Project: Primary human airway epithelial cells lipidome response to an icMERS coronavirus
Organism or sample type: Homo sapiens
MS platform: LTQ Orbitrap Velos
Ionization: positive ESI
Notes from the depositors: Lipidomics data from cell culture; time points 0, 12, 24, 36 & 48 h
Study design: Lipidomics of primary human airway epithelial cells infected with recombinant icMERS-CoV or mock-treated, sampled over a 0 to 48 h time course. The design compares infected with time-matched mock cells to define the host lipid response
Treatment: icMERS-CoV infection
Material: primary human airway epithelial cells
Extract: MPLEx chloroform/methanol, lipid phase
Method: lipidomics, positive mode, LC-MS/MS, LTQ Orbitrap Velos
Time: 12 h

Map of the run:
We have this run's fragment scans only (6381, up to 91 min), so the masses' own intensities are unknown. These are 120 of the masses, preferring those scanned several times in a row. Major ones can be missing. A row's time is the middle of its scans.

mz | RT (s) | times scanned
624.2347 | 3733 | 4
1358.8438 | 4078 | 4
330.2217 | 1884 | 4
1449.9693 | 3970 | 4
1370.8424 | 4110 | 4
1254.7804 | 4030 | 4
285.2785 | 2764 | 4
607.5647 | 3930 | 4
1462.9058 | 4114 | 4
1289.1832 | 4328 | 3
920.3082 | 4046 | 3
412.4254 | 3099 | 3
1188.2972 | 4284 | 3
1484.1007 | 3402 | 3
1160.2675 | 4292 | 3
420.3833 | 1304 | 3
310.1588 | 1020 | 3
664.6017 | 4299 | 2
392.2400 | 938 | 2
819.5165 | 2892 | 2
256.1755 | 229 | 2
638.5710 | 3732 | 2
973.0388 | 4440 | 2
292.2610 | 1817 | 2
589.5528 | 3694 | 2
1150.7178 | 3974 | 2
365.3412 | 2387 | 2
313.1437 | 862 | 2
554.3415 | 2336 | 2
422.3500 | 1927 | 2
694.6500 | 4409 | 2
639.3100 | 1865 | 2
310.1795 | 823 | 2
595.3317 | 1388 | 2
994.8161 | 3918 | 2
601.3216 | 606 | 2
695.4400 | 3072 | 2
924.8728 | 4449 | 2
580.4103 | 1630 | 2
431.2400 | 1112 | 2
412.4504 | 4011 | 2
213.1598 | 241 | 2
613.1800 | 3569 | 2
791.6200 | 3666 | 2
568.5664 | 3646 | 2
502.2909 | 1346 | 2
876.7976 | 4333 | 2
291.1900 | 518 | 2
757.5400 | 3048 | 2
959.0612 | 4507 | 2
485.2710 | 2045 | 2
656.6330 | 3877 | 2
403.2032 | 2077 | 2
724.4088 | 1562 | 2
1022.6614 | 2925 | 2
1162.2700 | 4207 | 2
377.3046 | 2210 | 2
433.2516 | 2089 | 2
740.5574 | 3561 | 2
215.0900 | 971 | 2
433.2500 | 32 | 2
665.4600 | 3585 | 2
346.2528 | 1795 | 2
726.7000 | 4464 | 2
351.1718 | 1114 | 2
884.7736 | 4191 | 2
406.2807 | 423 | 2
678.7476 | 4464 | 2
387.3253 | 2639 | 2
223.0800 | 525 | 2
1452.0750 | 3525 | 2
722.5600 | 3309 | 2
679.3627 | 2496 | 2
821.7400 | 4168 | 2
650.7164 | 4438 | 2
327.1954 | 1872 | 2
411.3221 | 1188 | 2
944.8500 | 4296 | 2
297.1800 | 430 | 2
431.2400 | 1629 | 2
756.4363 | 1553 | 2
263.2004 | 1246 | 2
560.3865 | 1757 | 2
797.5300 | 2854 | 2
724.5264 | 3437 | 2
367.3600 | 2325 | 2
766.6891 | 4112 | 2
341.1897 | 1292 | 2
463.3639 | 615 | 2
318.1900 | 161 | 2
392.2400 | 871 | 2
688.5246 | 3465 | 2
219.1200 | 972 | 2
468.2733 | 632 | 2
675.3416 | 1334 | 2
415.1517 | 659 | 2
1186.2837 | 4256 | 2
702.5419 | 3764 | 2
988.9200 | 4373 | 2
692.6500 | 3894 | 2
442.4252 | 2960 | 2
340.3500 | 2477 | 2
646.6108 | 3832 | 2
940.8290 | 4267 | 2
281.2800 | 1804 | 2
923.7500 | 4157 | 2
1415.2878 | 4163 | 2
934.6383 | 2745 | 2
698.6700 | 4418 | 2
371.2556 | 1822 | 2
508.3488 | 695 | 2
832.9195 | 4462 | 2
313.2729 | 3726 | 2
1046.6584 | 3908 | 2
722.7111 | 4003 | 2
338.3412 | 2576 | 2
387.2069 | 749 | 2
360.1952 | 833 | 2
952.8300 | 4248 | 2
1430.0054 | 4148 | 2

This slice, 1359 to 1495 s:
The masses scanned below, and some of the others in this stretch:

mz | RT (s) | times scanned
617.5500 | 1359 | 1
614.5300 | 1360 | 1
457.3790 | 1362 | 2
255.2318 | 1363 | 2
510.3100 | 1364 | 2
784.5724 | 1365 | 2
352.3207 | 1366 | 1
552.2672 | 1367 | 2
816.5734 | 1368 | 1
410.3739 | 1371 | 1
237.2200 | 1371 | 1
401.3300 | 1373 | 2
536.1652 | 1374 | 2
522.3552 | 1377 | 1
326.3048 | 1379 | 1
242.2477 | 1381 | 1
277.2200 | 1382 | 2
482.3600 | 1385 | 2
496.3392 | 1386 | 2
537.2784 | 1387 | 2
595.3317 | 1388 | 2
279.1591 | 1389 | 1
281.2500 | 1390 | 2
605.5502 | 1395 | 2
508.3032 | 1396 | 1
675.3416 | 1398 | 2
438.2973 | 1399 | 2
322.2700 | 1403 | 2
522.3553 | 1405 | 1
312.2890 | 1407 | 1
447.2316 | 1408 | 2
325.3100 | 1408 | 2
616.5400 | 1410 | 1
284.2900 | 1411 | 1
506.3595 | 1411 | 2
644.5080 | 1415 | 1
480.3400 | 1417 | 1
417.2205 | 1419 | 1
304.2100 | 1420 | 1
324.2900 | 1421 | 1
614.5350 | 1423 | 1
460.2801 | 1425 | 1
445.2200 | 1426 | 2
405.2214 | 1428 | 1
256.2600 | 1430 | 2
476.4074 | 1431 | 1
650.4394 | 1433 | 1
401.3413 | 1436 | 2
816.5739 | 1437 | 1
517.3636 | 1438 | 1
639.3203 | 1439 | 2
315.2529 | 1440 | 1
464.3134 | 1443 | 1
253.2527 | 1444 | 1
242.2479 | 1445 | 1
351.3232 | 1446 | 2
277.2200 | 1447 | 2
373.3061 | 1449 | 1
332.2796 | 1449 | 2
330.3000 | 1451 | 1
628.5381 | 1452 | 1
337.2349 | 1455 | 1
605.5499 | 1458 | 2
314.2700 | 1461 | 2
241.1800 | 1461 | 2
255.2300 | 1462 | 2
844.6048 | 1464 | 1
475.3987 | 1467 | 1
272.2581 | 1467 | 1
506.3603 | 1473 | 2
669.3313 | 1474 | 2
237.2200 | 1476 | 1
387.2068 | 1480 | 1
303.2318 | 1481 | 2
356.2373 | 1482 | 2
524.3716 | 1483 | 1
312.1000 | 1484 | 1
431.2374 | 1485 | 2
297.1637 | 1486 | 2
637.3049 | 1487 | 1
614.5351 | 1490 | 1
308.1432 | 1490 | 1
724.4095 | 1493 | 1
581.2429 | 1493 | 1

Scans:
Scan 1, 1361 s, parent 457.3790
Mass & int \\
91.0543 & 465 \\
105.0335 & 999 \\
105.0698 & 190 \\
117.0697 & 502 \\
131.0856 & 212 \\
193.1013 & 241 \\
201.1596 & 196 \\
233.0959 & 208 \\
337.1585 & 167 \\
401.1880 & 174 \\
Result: Fragments with one fitting formula: 131.0856 C10H11+, 117.0697 C9H9+, 105.0698 C8H9+, 91.0543 C7H7+. Commonly read as 91.0543 (benzyl or tropylium), though other structures fit. Formula candidates: C29H49N2O2+ 0.41. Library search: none.

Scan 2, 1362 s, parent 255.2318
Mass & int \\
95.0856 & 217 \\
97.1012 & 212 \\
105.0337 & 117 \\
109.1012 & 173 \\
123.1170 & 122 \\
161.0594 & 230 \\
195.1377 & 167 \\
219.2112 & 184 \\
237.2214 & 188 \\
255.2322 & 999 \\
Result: Precursor loses H2O to 237.2214, 2 H2O to 219.2112. The ion is C16H31O2+.

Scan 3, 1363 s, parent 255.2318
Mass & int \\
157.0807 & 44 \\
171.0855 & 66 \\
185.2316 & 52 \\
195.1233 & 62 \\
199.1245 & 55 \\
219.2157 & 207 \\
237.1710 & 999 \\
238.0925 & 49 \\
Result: The ion is C16H31O2+. This scan alone may not settle the call. Some main peaks are unassigned, so the spectrum may be mixed.

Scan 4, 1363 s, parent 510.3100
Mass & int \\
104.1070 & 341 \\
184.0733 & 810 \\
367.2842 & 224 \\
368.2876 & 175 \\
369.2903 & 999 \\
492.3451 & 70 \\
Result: Precursor loses C2H8NO4P to 369.2903. Fragments with one fitting formula: 104.1070 C5H14NO+. Commonly read as 104.1070 (choline), though other structures fit. No confident formula. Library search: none.

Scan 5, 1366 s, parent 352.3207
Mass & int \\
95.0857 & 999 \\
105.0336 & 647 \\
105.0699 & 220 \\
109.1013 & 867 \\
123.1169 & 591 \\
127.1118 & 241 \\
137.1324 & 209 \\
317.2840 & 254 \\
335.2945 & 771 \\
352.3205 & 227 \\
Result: Assigned ions: 335.2945 C22H39O2+, 317.2840 C22H37O+, 123.1169 C9H15+, 109.1013 C8H13+, 105.0336 C7H5O+, 95.0857 C7H11+. The ion is C22H42NO2+.

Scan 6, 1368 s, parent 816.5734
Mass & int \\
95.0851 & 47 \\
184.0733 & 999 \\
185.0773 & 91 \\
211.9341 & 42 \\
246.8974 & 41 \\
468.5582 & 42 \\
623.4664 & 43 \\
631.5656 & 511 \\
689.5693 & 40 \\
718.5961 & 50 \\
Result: Assigned ions: 718.5961 C44H80NO6+, 631.5656 C41H75O4+. phosphatidylserine; PS 38:2; C44H82NO10P; [M+H]+.

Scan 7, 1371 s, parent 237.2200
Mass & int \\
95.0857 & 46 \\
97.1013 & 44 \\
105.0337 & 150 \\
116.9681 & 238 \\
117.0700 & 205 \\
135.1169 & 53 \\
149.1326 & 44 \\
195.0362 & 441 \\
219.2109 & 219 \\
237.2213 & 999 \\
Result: Fragment formulas: 219.2109 C16H27+, 135.1169 C10H15+. The ion is C16H29O+.

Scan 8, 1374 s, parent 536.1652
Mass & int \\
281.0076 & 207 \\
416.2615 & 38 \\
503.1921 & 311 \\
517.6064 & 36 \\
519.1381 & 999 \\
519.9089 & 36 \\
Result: Reads as siloxane background ion. This scan alone may not settle the call.

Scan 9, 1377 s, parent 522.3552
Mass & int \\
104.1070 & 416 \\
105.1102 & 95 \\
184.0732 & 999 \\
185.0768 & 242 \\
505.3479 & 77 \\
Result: Assigned ions: 184.0732 C5H15NO4P+, 104.1070 C5H14NO+. [M+H]+ of LPC 18:1, C26H52NO7P (rule-based lipid annotation).

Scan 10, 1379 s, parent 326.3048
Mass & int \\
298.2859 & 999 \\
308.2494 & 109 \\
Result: The ion is C20H40NO2+.

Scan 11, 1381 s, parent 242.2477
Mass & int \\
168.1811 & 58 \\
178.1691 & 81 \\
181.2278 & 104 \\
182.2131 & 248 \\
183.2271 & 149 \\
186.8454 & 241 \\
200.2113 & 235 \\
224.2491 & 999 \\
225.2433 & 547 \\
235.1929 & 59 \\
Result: Ion formula probably C15H32NO+. Some main peaks are unassigned, so the spectrum may be mixed.

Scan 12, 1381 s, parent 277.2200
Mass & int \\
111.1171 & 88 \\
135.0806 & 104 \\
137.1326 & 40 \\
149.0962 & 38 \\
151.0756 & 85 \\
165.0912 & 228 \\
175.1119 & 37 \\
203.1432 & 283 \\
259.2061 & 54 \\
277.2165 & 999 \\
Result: No confident formula. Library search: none.

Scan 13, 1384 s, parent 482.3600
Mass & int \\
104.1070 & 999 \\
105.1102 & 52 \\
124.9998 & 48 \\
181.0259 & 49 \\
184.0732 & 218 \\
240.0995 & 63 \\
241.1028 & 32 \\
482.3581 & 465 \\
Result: LPC O-16:0, C24H52NO6P, [M+H]+ (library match). Branching and the place of the chain on the backbone are not determined. Belongs to ether lysophosphatidylcholine.

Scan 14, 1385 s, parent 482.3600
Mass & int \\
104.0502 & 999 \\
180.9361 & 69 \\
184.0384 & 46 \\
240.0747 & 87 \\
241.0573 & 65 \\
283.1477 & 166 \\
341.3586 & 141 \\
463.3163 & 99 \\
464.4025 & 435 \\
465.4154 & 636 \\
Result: The ion is C24H53NO6P+. This scan alone may not settle the call.

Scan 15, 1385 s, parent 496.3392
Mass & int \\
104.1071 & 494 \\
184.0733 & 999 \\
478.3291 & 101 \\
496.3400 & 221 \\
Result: Fragment formulas: 478.3291 C24H49NO6P+, 184.0733 C5H15NO4P+, 104.1071 C5H14NO+. Level 3: LPC 16:0 | C24H50NO7P | [M+H]+.

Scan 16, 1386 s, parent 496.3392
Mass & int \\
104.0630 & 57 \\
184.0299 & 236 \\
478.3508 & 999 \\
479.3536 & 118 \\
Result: Ion formula probably C24H51NO7P+. Some main peaks are unassigned, so the spectrum may be mixed.

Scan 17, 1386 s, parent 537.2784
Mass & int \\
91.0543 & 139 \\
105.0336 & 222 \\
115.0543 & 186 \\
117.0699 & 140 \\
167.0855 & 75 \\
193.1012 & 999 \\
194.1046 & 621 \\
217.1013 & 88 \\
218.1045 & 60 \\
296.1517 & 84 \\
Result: Fragments with one fitting formula: 117.0699 C9H9+, 115.0543 C9H7+, 91.0543 C7H7+. No confident formula. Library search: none.

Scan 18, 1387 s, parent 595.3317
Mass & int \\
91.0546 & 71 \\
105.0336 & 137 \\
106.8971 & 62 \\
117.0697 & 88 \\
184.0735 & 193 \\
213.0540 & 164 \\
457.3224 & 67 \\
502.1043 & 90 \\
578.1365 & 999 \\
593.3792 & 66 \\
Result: Fragments with one fitting formula: 117.0697 C9H9+, 91.0546 C7H7+. No confident formula. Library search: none.

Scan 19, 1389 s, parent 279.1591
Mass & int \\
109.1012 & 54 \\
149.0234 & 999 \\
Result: Peaks explained: 149.0234 C8H5O3+, 109.1012 C8H13+. Likely formula C16H22O4 ([M+H]+, ion C16H23O4+). Likely class: Benzene and substituted derivatives.

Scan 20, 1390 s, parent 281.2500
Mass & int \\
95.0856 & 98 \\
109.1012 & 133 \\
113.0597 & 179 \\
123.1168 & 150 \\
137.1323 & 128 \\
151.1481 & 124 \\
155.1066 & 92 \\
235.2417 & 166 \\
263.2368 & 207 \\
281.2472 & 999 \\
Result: Assigned product ions: 263.2368 C18H31O+, 235.2417 C17H31+, 137.1323 C10H17+, 123.1168 C9H15+, 113.0597 C6H9O2+, 109.1012 C8H13+. Ion formula probably C18H33O2+.

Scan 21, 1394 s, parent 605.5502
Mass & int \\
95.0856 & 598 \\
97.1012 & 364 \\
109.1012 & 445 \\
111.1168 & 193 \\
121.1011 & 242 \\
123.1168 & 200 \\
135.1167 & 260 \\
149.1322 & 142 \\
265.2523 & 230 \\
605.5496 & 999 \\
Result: Peaks explained: 265.2523 C18H33O+, 135.1167 C10H15+, 121.1011 C9H13+, 109.1012 C8H13+, 97.1012 C7H13+, 95.0856 C7H11+. The ion is C39H73O4+. Likely class: Glycerolipids.

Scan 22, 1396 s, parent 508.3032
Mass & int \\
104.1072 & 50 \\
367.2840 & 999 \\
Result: The ion is C24H47NO8P+.

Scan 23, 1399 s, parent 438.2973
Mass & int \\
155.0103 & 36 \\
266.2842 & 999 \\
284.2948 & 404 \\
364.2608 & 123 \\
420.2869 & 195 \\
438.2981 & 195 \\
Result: Fragments: 284.2948 C18H38NO+, 266.2842 C18H36N+. [M+H]+ of LPE O-16:1, C21H44NO6P; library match, given at the level the spectrum supports.

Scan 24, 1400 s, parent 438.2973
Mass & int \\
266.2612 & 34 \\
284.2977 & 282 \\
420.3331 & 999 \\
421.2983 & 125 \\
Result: The ion is C21H45NO6P+. This scan alone may not settle the call. Some main peaks are unassigned, so the spectrum may be mixed.

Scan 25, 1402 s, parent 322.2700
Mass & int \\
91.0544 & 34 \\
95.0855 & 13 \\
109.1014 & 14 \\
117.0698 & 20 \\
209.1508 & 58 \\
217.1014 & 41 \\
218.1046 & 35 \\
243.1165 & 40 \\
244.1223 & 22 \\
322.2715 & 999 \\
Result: Fragments with one fitting formula: 117.0698 C9H9+, 109.1014 C8H13+, 95.0855 C7H11+, 91.0544 C7H7+. Commonly read as 91.0544 (benzyl or tropylium), though other structures fit. No confident formula. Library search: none.

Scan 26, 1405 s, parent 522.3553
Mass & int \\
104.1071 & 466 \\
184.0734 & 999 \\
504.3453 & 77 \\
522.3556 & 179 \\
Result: Fragment formulas: 504.3453 C26H51NO6P+, 184.0734 C5H15NO4P+, 104.1071 C5H14NO+. Fragments are those of a lysophosphatidylcholine. Mass fits LPC 18:1, C26H52NO7P, as [M+H]+. The chain is known only by its carbons and double bonds.

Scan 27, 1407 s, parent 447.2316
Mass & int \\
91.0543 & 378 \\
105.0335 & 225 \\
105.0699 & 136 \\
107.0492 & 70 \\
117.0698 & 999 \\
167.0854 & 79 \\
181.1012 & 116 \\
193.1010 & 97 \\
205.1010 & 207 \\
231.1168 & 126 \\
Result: Formula candidates: C32H31O2+ 0.53; C24H35N2O4S+ 0.13. Assuming C32H31O2+: assigned ions: 117.0698 C9H9+, 105.0335 C7H5O+, 91.0543 C7H7+. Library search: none.

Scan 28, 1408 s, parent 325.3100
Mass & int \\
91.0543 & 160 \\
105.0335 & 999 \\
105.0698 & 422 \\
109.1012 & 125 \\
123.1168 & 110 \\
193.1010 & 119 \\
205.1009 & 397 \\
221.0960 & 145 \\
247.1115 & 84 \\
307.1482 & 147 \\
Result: Assigned ions: 109.1012 C8H13+, 105.0698 C8H9+, 91.0543 C7H7+. The ion is C21H41O2+.

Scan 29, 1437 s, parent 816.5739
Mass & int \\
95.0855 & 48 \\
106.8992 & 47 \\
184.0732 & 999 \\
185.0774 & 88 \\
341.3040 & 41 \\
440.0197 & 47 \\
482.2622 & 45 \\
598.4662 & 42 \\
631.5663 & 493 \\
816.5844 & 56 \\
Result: Assigned ions: 631.5663 C41H75O4+, 598.4662 C34H64NO7+, 341.3040 C21H41O3+, 95.0855 C7H11+. phosphatidylserine; PS 38:2; C44H82NO10P; [M+H]+. Only the total of carbons and double bonds is known.

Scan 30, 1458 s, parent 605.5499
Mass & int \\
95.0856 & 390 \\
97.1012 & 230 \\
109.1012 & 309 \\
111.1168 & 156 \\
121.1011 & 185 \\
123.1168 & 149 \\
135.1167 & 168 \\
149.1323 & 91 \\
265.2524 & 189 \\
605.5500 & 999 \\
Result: Peaks explained: 265.2524 C18H33O+, 109.1012 C8H13+, 97.1012 C7H13+, 95.0856 C7H11+. Likely formula C39H74O5 ([M+H-H2O]+, ion C39H73O4+). Likely class: Glycerolipids.

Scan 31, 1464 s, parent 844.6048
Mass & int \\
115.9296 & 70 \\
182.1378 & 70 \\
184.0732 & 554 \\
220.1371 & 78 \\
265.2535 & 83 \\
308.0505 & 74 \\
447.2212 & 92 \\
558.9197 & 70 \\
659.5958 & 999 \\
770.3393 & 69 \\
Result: Fragment formulas: 659.5958 C43H79O4+, 265.2535 C18H33O+. Fragments are those of a phosphatidylserine. Mass fits PS 40:2, C46H86NO10P, as [M+H]+. Sum composition; the individual chains are not resolved.

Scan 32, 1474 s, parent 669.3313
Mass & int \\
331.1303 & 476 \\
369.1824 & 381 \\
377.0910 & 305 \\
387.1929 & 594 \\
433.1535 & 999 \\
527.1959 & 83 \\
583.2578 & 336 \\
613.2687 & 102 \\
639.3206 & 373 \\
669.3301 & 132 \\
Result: Precursor loses CH2O to 639.3206, C4H8 to 613.2687. No confident formula. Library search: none.

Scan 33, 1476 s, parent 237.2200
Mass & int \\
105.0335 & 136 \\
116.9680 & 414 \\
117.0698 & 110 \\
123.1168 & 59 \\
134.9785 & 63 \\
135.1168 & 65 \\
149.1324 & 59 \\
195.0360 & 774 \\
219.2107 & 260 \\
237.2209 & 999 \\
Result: Precursor loses H2O to 219.2107. Peaks explained: 219.2107 C16H27+, 149.1324 C11H17+, 135.1168 C10H15+. The ion is C16H29O+.

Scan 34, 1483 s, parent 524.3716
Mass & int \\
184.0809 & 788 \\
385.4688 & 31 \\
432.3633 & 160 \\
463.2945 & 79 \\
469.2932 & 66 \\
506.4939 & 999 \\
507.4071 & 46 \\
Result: Ion formula probably C26H55NO7P+. This scan alone may not settle the call.

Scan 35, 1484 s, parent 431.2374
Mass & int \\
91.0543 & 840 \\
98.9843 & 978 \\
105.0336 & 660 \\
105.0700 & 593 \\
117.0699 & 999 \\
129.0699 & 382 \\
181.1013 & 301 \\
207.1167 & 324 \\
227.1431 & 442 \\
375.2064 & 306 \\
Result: Fragments with one fitting formula: 129.0699 C10H9+, 117.0699 C9H9+, 105.0700 C8H9+, 91.0543 C7H7+. Commonly read as 91.0543 (benzyl or tropylium), though other structures fit. No confident formula. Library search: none.

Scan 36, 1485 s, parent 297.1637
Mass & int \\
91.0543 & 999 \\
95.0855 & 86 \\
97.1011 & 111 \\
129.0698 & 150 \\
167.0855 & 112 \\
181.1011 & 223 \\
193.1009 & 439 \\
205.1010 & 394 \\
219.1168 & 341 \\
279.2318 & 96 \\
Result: Fragments: 205.1010 C16H13+, 193.1009 C15H13+, 91.0543 C7H7+. The ion is C23H21+.

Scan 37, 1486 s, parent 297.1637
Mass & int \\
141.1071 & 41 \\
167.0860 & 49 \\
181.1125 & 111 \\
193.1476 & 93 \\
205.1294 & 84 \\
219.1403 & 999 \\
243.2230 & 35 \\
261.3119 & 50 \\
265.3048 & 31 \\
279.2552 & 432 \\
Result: The ion is C23H21+. This scan alone may not settle the call. Some main peaks are unassigned, so the spectrum may be mixed.

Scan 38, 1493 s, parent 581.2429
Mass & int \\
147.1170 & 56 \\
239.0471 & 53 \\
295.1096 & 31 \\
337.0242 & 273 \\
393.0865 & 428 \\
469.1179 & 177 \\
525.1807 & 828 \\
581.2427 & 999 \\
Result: Precursor loses C4H8 to 525.1807. Fragments with one fitting formula: 147.1170 C11H15+. No confident formula. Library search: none.

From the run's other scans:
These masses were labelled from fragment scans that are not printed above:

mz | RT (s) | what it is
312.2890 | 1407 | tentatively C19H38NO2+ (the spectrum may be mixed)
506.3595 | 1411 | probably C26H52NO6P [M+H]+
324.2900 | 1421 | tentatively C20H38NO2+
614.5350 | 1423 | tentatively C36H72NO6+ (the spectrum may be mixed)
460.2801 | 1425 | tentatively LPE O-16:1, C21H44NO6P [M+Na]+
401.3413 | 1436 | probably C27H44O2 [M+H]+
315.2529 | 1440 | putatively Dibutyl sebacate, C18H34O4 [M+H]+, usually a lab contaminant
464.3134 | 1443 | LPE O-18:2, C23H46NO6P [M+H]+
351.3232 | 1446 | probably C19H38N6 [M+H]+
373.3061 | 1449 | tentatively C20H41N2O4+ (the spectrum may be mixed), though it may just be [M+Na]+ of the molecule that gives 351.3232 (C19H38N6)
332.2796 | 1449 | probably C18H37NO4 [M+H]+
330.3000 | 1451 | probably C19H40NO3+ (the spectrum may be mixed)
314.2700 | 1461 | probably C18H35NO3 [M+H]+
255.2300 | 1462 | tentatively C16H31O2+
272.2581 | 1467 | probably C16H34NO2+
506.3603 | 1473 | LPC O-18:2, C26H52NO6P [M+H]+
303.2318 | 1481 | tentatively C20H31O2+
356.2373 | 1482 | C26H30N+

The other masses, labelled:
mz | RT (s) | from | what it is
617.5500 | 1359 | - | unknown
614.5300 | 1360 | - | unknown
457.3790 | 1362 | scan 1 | unknown
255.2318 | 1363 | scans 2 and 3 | C16H31O2+
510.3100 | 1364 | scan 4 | unknown
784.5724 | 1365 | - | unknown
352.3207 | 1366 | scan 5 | C22H42NO2+
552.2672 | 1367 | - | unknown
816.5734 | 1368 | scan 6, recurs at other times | PS 38:2, C44H82NO10P [M+H]+ (perhaps background, or a peak's tail)
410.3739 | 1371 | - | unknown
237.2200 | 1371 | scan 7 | probably C16H29O+
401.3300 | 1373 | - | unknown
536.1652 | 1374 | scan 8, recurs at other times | probably a siloxane background ion (perhaps background, or a peak's tail)
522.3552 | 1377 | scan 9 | LPC 18:1, C26H52NO7P [M+H]+
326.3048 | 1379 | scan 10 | C20H40NO2+
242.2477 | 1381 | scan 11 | tentatively C15H32NO+ (the spectrum may be mixed)
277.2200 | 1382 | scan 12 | unknown
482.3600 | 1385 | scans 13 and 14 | putatively LPC O-16:0, C24H52NO6P [M+H]+
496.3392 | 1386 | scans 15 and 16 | LPC 16:0, C24H50NO7P [M+H]+
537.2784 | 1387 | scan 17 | unknown
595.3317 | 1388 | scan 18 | unknown
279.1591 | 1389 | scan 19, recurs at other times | probably C16H22O4 [M+H]+ (perhaps background, or a peak's tail)
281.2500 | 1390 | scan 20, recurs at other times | tentatively C18H33O2+ (perhaps background, or a peak's tail)
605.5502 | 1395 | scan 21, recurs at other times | C39H73O4+ (perhaps background, or a peak's tail)
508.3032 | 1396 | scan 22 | C24H47NO8P+
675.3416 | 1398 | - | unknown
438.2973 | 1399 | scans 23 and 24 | putatively LPE O-16:1, C21H44NO6P [M+H]+
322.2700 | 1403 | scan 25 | unknown
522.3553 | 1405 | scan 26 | LPC 18:1, C26H52NO7P [M+H]+
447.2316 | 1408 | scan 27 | unknown
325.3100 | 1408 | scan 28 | probably C21H41O2+
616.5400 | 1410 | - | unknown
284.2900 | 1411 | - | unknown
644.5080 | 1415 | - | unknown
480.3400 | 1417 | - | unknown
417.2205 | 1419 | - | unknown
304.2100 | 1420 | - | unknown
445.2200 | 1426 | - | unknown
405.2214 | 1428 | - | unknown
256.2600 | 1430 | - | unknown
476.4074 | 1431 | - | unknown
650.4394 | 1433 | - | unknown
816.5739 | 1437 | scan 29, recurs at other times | PS 38:2, C44H82NO10P [M+H]+ (perhaps background, or a peak's tail)
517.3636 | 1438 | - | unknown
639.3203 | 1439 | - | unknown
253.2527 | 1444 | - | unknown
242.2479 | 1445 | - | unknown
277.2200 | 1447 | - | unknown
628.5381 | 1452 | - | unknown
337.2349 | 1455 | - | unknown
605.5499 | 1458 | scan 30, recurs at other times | probably C39H74O5 [M+H-H2O]+ (perhaps background, or a peak's tail)
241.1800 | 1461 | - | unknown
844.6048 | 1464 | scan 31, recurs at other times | PS 40:2, C46H86NO10P [M+H]+ (perhaps background, or a peak's tail)
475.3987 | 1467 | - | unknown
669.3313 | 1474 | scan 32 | unknown
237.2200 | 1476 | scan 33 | probably C16H29O+
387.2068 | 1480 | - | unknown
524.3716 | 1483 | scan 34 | tentatively C26H55NO7P+
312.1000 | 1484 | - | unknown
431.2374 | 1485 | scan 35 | unknown
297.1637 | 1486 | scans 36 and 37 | C23H21+
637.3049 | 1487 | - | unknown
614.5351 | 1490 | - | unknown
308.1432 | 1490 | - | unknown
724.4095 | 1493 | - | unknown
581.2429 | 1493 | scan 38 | unknown